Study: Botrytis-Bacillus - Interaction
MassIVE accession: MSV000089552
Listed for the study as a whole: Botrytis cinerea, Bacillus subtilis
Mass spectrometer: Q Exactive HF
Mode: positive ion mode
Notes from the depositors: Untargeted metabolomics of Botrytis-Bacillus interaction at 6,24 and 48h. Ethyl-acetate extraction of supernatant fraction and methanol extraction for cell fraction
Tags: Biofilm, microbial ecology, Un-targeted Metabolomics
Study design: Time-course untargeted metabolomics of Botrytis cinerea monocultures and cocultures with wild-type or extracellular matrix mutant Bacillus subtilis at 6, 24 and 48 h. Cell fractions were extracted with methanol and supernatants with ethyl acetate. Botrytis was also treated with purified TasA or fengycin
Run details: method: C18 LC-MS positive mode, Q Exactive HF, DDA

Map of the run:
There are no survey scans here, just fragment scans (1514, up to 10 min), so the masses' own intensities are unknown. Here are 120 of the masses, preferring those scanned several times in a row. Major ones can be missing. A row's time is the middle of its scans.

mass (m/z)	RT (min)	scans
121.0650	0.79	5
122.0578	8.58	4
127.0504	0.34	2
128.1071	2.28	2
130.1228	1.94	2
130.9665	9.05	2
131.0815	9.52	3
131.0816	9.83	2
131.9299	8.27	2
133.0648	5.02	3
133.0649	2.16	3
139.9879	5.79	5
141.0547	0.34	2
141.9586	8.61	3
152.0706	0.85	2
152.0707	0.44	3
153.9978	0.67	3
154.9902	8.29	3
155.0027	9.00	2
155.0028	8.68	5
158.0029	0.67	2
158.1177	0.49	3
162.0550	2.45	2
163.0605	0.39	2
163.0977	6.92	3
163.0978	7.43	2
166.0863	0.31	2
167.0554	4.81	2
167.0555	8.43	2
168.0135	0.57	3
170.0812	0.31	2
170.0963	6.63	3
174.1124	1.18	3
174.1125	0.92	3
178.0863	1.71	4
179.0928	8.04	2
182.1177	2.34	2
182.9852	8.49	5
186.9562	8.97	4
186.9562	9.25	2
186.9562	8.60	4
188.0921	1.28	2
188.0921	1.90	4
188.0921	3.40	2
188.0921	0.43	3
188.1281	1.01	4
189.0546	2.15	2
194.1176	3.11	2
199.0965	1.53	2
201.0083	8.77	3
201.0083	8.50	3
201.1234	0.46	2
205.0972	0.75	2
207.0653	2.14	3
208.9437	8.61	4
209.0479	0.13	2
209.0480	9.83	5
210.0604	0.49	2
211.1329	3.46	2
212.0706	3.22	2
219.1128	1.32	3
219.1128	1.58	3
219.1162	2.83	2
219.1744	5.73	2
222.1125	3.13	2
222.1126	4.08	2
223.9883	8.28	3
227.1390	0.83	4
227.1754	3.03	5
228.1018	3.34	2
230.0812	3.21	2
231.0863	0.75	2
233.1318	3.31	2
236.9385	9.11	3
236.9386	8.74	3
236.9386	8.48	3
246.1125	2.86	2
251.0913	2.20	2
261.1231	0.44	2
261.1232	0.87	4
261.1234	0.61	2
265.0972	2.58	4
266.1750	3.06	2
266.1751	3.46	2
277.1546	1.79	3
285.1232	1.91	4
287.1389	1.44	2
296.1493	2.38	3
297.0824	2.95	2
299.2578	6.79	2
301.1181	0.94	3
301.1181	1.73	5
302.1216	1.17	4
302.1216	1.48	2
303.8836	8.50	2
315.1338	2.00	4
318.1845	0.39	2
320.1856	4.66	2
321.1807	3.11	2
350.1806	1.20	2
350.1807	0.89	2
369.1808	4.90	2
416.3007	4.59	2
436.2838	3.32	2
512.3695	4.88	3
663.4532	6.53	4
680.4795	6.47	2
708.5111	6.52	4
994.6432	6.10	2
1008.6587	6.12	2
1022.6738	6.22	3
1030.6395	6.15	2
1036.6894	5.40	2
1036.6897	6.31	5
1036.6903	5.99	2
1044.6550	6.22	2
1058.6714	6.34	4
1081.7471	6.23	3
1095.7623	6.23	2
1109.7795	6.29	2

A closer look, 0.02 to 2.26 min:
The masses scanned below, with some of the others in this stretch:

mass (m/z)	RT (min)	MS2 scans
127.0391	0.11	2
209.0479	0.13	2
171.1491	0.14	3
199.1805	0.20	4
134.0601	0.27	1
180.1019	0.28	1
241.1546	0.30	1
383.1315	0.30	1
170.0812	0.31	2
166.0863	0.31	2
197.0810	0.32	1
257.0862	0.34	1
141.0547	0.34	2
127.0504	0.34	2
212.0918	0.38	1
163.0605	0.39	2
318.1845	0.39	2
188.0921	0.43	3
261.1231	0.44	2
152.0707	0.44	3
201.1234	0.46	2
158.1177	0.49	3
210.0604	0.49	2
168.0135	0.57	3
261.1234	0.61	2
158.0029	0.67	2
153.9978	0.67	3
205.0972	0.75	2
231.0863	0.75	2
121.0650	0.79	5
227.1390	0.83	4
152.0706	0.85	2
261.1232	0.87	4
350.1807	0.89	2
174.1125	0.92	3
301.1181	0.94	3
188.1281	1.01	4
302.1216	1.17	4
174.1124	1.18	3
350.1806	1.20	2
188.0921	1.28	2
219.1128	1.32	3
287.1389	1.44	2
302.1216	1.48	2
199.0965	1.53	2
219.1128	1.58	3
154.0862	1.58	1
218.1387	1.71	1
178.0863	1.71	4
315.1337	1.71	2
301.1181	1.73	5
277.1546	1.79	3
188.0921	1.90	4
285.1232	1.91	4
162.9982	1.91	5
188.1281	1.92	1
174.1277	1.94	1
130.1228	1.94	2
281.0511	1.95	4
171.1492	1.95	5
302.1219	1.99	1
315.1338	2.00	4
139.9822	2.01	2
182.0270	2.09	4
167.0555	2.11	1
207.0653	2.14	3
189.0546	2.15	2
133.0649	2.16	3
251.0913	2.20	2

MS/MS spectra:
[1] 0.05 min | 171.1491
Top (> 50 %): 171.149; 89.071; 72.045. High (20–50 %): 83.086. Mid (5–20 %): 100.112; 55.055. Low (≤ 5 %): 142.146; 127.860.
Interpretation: Ion C9H19N2O+, likely [M+H]+ of C9H18N2O; structure open.
Fragment ions: 171.149 = C9H19N2O+ precursor; 100.112 = C6H14N+ (C3H5NO lost); 89.071 = C3H9N2O+ (C6H10 lost); 83.086 = C6H11+ (C3H8N2O lost); 72.045 = C3H6NO+ (C6H13N lost); 55.055 = C4H7+
Ranked candidates for C9H18N2O [M+H]+: 28% 3-Cyclohexyl-1,1-dimethylurea, CN(C)C(=O)NC1CCCCC1; 72% something else

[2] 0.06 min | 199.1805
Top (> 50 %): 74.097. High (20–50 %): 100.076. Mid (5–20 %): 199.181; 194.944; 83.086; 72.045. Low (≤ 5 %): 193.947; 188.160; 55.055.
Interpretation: Ion C11H23N2O+, likely [M+H]+ of C11H22N2O; structure open. Class: Organic carbonic acids and derivatives.
Fragment ions: 199.181 = C11H23N2O+ precursor; 100.076 = C5H10NO+ (C6H13N lost); 83.086 = C6H11+; 74.097 = C4H12N+; 72.045 = C3H6NO+
Ranked candidates for C11H22N2O [M+H]+: 20% 3-cyclohexyl-1,1-diethylurea, CCN(CC)C(=O)NC1CCCCC1; 80% something else

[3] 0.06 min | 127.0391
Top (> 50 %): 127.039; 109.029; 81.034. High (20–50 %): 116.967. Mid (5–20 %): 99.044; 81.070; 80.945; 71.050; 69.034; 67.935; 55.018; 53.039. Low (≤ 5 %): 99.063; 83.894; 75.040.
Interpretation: Composition C6H7O3+; not identified further.
Fragment ions: 127.039 = C6H7O3+ precursor; 109.029 = C6H5O2+ (H2O lost); 99.044 = C5H7O2+ (CO lost); 81.034 = C5H5O+ (CH2O2 lost); 71.050 = C4H7O+ (C2O2 lost); 69.034 = C4H5O+ (C2H2O2 lost); 55.018 = C3H3O+ (C3H4O2 lost); 53.039 = C4H5+ (C2H2O3 lost)

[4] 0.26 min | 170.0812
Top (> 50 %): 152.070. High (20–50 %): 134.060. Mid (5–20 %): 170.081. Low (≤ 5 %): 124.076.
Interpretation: C8H11NO3, seen as [M+H]+; assigned to pyridoxine, Cc1ncc(CO)c(CO)c1O.
Fragment ions: 170.081 = C8H12NO3+ precursor; 152.070 = C8H10NO2+ (H2O lost); 134.060 = C8H8NO+ (2 H2O lost)
Ranked candidates for C8H11NO3 [M+H]+: 91% pyridoxine, Cc1ncc(CO)c(CO)c1O; 9% something else

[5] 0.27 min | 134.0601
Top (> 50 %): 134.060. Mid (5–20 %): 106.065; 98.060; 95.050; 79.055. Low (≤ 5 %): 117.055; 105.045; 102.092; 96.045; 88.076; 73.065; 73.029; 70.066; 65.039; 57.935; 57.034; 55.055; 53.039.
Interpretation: Composition C8H8NO+; not identified further. May be an in-source fragment.
Fragment ions: 134.060 = C8H8NO+ precursor; 106.065 = C7H8N+ (CO lost); 96.045 = C5H6NO+ (C3H2 lost); 95.050 = C6H7O+ (C2HN lost); 79.055 = C6H7+ (C2HNO lost); 65.039 = C5H5+ (C3H3NO lost); 57.034 = C3H5O+ (C5H3N lost); 53.039 = C4H5+ (C4H3NO lost)

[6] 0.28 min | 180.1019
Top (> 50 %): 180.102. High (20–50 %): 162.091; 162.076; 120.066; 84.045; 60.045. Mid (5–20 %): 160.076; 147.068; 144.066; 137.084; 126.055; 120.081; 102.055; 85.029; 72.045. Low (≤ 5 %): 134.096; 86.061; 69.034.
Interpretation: Ion C10H14NO2+, likely [M+H]+ of C10H13NO2; structure open.
Fragment ions: 180.102 = C10H14NO2+ precursor; 162.091 = C10H12NO+ (H2O lost); 147.068 = C9H9NO+•; 137.084 = C8H11NO+•; 134.096 = C9H12N+ (CH2O2 lost); 126.055 = C6H8NO2+ (C4H6 lost); 120.081 = C8H10N+ (C2H4O2 lost); 102.055 = C4H8NO2+ (C6H6 lost); 86.061 = C4H8NO+ (C6H6O lost); 85.029 = C4H5O2+ (C6H9N lost); 84.045 = C4H6NO+ (C6H8O lost); 72.045 = C3H6NO+; 69.034 = C4H5O+; 60.045 = C2H6NO+
Ranked candidates for C10H13NO2 [M+H]+: 6% 2-methyl-1,2,3,4-tetrahydroquinoline-4,6-diol, CC1CC(O)c2cc(O)ccc2N1; 4% 1-[2-(ethylamino)-3-hydroxyphenyl]ethanone, CCNc1c(O)cccc1C(C)=O; 90% something else

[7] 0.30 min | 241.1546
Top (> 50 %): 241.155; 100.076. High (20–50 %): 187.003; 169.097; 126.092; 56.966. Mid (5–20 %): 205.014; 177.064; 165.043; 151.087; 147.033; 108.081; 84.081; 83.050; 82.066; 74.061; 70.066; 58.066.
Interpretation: Composition C12H21N2O3+; not identified further.
Fragment ions: 241.155 = C12H21N2O3+ precursor; 169.097 = C8H13N2O2+ (C4H8O lost); 151.087 = C8H11N2O+ (C4H10O2 lost); 126.092 = C7H12NO+; 108.081 = C7H10N+; 100.076 = C5H10NO+; 84.081 = C5H10N+; 83.050 = C5H7O+; 82.066 = C5H8N+; 74.061 = C3H8NO+; 70.066 = C4H8N+; 58.066 = C3H8N+

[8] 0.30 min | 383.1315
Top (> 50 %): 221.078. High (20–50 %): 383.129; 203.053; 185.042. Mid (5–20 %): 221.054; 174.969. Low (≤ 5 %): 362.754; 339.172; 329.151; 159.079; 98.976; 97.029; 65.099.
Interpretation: Ion C16H24NaO9+, likely [M+Na]+ of C16H24O9; structure open.
Fragment ions: 383.129 = C16H24NaO9+ precursor; 221.078 = C10H14NaO4+; 203.053 = C6H12NaO6+; 185.042 = C6H10NaO5+
Ranked candidates for C16H24O9 [M+Na]+: 10% Deoxyloganic acid (Not validated), CC1CCC2C(C(=O)O)=COC(OC3OC(CO)C(O)C(O)C3O)C12; 90% something else

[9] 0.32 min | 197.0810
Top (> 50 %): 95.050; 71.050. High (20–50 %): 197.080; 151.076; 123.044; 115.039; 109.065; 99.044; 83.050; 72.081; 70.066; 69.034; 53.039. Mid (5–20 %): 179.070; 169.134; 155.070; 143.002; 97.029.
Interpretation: Ion C10H13O4+; neutral C10H12O4, RDBE 5; structure open.
Fragment ions: 197.080 = C10H13O4+ precursor; 179.070 = C10H11O3+ (H2O lost); 155.070 = C8H11O3+ (C2H2O lost); 151.076 = C9H11O2+ (CH2O2 lost); 123.044 = C7H7O2+ (C3H6O2 lost); 115.039 = C5H7O3+ (C5H6O lost); 109.065 = C7H9O+ (C3H4O3 lost); 99.044 = C5H7O2+ (C5H6O2 lost); 97.029 = C5H5O2+; 95.050 = C6H7O+; 83.050 = C5H7O+; 71.050 = C4H7O+; 69.034 = C4H5O+; 53.039 = C4H5+

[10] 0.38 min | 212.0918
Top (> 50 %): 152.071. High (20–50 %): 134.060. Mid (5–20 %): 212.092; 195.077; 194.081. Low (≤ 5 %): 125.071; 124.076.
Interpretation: Ion C10H14NO4+, likely [M+H]+ of C10H13NO4; structure open.
Fragment ions: 212.092 = C10H14NO4+ precursor; 194.081 = C10H12NO3+ (H2O lost); 152.071 = C8H10NO2+ (C2H4O2 lost); 134.060 = C8H8NO+ (C2H6O3 lost)
Ranked candidates for C10H13NO4 [M+H]+: 8% CC(=O)OCc1c(CO)cnc(C)c1O; 3% CC(=O)OCc1cnc(C)c(O)c1CO (in silico); 89% something else

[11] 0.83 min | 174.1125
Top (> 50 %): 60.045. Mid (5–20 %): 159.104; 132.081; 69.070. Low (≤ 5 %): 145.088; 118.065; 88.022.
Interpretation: Ion C8H16NO3+, likely [M+H]+ of C8H15NO3; structure open.
Fragment ions: 69.070 = C5H9+; 60.045 = C2H6NO+

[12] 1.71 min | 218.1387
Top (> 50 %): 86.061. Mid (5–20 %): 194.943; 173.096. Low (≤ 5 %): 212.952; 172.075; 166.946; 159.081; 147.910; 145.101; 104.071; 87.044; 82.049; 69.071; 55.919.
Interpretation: Composition C10H20NO4+; not identified further. Class: Carboxylic acids and derivatives.
Fragment ions: 104.071 = C4H10NO2+; 86.061 = C4H8NO+; 69.071 = C5H9+

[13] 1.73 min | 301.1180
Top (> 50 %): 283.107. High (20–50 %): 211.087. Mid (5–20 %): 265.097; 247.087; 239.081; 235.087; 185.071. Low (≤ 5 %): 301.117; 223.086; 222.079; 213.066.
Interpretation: Tentatively 3,4,5-trihydroxy-1-(9H-pyrido[3,4-b]indol-1-yl)pentan-1-one, O=C(CC(O)C(O)CO)c1nccc2c1[nH]c1ccccc12 (C16H16N2O4, [M+H]+). Class: Harmala alkaloids.
Fragment ions: 301.117 = C16H17N2O4+ precursor; 283.107 = C16H15N2O3+ (H2O lost); 265.097 = C16H13N2O2+ (2 H2O lost); 247.087 = C16H11N2O+ (3 H2O lost); 239.081 = C14H11N2O2+ (C2H6O2 lost); 235.087 = C15H11N2O+; 213.066 = C12H9N2O2+ (C4H8O2 lost); 211.087 = C13H11N2O+ (C3H6O3 lost); 185.071 = C11H9N2O+
Ranked candidates for C16H16N2O4 [M+H]+: 64% 3,4,5-trihydroxy-1-(9H-pyrido[3,4-b]indol-1-yl)pentan-1-one, O=C(CC(O)C(O)CO)c1nccc2c1[nH]c1ccccc12; 3% 3,4,5-trihydroxy-2-(9H-pyrido[3,4-b]indol-1-yl)pentanal, O=CC(c1nccc2c1[nH]c1ccccc12)C(O)C(O)CO; 33% something else

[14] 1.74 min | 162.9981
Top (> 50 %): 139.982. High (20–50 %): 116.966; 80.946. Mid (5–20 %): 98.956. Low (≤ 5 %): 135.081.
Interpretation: Likely inorganic or metal-containing ion.

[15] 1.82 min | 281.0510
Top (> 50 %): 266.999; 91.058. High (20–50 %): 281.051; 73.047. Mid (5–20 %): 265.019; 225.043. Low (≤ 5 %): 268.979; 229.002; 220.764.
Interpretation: Likely siloxane background ion.

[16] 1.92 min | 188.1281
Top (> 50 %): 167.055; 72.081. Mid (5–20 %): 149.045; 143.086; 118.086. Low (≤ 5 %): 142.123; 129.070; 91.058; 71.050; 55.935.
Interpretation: Ion C9H18NO3+, likely [M+H]+ of C9H17NO3; structure open. Much of the strong signal is not assigned to this ion.

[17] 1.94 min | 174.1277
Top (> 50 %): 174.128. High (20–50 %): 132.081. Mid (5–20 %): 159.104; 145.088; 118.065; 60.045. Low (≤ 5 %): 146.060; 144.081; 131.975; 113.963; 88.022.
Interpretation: Tentatively 2,2,4-Trimethyl-1,2-dihydroquinoline, CC1=CC(C)(C)Nc2ccccc21 or a related isomer (C12H15N, [M+H]+).
Fragment ions: 174.128 = C12H16N+ precursor; 159.104 = C11H13N+•; 145.088 = C10H11N+•; 144.081 = C10H10N+ (C2H6 lost); 132.081 = C9H10N+ (C3H6 lost); 118.065 = C8H8N+ (C4H8 lost)

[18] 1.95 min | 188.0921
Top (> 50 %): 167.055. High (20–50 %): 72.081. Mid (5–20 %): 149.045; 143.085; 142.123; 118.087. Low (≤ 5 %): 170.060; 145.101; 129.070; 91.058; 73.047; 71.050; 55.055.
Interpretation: Likely siloxane background ion.

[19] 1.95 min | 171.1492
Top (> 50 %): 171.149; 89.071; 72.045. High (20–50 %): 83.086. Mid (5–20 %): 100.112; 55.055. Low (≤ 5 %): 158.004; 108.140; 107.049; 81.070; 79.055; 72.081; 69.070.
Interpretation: Ion C9H19N2O+, likely [M+H]+ of C9H18N2O; structure open.
Fragment ions: 171.149 = C9H19N2O+ precursor; 100.112 = C6H14N+ (C3H5NO lost); 89.071 = C3H9N2O+ (C6H10 lost); 83.086 = C6H11+ (C3H8N2O lost); 81.070 = C6H9+ (C3H10N2O lost); 72.045 = C3H6NO+ (C6H13N lost); 55.055 = C4H7+
Ranked candidates for C9H18N2O [M+H]+: 28% 3-Cyclohexyl-1,1-dimethylurea, CN(C)C(=O)NC1CCCCC1; 72% something else

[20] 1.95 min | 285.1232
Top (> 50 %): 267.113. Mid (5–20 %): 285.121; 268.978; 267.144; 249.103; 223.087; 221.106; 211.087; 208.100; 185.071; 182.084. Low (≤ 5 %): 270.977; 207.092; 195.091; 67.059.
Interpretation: Tentatively Fusarindole D, O=C(CCC(O)CO)c1nccc2c1[nH]c1ccccc12 or a related isomer (C16H16N2O3, [M+H]+).
Fragment ions: 285.121 = C16H17N2O3+ precursor; 267.113 = C16H15N2O2+ (H2O lost); 249.103 = C16H13N2O+ (2 H2O lost); 223.087 = C14H11N2O+ (C2H6O2 lost); 211.087 = C13H11N2O+ (C3H6O2 lost); 208.100 = C14H12N2+•; 185.071 = C11H9N2O+
Ranked candidates for C16H16N2O3 [M+H]+: 31% Fusarindole D, O=C(CCC(O)CO)c1nccc2c1[nH]c1ccccc12; 8% Fusarindole E, O=C(c1nccc2c1[nH]c1ccccc12)C(O)CCCO; 3% CC(O)C(O)CC(=O)c1nccc2c1[nH]c1ccccc12 (in silico); 58% something else

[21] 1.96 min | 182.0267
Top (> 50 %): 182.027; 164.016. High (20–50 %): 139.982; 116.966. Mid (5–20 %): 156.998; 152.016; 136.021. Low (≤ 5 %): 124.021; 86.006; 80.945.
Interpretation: Ion C8H8NO2S+, likely [M+H]+ of C8H7NO2S; structure open.
Fragment ions: 182.027 = C8H8NO2S+ precursor; 164.016 = C8H6NOS+ (H2O lost); 152.016 = C7H6NOS+ (CH2O lost); 136.021 = C7H6NS+ (CH2O2 lost)
Ranked candidates for C8H7NO2S [M+H]+: 21% OCc1ccc(-c2nccs2)o1 (in silico); 79% something else

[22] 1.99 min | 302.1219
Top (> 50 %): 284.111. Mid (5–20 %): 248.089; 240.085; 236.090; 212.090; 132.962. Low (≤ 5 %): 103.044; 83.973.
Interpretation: Tentative composition C16H17N2O4+. The selected precursor is its M+1 isotope peak.

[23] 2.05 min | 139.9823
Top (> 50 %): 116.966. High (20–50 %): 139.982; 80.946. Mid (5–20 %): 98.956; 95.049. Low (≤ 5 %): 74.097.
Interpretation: Likely inorganic or metal-containing ion.

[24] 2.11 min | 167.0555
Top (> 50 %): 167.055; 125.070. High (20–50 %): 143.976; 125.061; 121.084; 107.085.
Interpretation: Likely inorganic or metal-containing ion. This scan alone may not settle the call.

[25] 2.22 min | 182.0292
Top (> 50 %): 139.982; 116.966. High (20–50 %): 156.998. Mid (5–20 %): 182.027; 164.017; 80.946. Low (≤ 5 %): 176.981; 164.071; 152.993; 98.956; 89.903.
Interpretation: Likely inorganic or metal-containing ion.

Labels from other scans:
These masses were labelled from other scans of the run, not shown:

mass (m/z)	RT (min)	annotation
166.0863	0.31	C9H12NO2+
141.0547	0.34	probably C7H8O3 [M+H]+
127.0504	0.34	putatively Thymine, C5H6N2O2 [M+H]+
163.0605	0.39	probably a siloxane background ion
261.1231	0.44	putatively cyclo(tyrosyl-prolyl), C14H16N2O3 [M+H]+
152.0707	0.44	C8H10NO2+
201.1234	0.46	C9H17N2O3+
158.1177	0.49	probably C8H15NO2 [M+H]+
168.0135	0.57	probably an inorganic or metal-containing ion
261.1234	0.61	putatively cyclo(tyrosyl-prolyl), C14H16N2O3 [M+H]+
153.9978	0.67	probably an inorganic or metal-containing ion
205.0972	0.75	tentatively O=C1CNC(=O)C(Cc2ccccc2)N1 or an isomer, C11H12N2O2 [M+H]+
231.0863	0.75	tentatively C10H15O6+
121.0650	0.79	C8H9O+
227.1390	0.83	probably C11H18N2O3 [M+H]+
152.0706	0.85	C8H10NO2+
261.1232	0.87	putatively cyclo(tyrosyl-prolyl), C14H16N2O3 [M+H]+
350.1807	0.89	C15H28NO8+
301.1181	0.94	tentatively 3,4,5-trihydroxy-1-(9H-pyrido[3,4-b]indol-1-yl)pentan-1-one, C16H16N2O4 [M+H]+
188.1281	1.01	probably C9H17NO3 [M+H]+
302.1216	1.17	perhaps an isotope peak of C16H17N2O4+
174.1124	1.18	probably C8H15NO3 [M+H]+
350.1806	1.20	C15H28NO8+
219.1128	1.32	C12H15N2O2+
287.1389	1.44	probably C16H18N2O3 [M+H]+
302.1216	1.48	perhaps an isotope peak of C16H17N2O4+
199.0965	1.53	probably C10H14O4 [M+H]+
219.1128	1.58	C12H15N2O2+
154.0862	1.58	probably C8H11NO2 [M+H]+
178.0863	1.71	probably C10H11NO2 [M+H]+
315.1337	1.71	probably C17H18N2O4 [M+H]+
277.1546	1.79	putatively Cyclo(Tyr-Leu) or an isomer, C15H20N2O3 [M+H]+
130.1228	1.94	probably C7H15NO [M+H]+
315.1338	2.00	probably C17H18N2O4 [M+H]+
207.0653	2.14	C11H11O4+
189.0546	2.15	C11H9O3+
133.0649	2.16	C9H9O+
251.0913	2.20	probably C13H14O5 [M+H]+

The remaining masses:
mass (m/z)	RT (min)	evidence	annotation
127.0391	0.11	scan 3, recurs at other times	C6H7O3+ (perhaps background, or a peak's tail)
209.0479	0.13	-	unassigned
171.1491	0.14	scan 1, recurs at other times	probably C9H18N2O [M+H]+ (perhaps background, or a peak's tail)
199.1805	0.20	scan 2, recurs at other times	probably C11H22N2O [M+H]+ (perhaps background, or a peak's tail)
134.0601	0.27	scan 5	C8H8NO+
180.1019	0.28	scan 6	probably C10H13NO2 [M+H]+
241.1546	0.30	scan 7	C12H21N2O3+
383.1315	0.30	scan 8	probably C16H24O9 [M+Na]+
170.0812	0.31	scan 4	pyridoxine, C8H11NO3 [M+H]+
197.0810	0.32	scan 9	C10H13O4+
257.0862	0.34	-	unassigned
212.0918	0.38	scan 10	probably C10H13NO4 [M+H]+
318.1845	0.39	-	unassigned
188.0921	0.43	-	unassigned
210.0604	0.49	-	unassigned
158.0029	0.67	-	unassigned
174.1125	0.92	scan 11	probably C8H15NO3 [M+H]+
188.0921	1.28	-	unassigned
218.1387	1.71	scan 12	C10H20NO4+
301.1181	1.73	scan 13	tentatively 3,4,5-trihydroxy-1-(9H-pyrido[3,4-b]indol-1-yl)pentan-1-one, C16H16N2O4 [M+H]+
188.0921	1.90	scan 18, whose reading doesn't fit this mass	unassigned
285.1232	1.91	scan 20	tentatively Fusarindole D or an isomer, C16H16N2O3 [M+H]+
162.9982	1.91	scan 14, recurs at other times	probably an inorganic or metal-containing ion (perhaps background, or a peak's tail)
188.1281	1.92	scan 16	probably C9H17NO3 [M+H]+ (the spectrum may be mixed)
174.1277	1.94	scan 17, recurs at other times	tentatively 2,2,4-Trimethyl-1,2-dihydroquinoline or an isomer, C12H15N [M+H]+, usually a lab contaminant (perhaps background, or a peak's tail)
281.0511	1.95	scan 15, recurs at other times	probably a siloxane background ion (perhaps background, or a peak's tail)
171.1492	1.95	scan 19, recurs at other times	probably C9H18N2O [M+H]+ (perhaps background, or a peak's tail)
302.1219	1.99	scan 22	perhaps an isotope peak of C16H17N2O4+
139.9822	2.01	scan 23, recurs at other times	probably an inorganic or metal-containing ion (perhaps background, or a peak's tail)
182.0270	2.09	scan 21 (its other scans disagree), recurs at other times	probably C8H7NO2S [M+H]+ (perhaps background, or a peak's tail)
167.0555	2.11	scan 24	probably an inorganic or metal-containing ion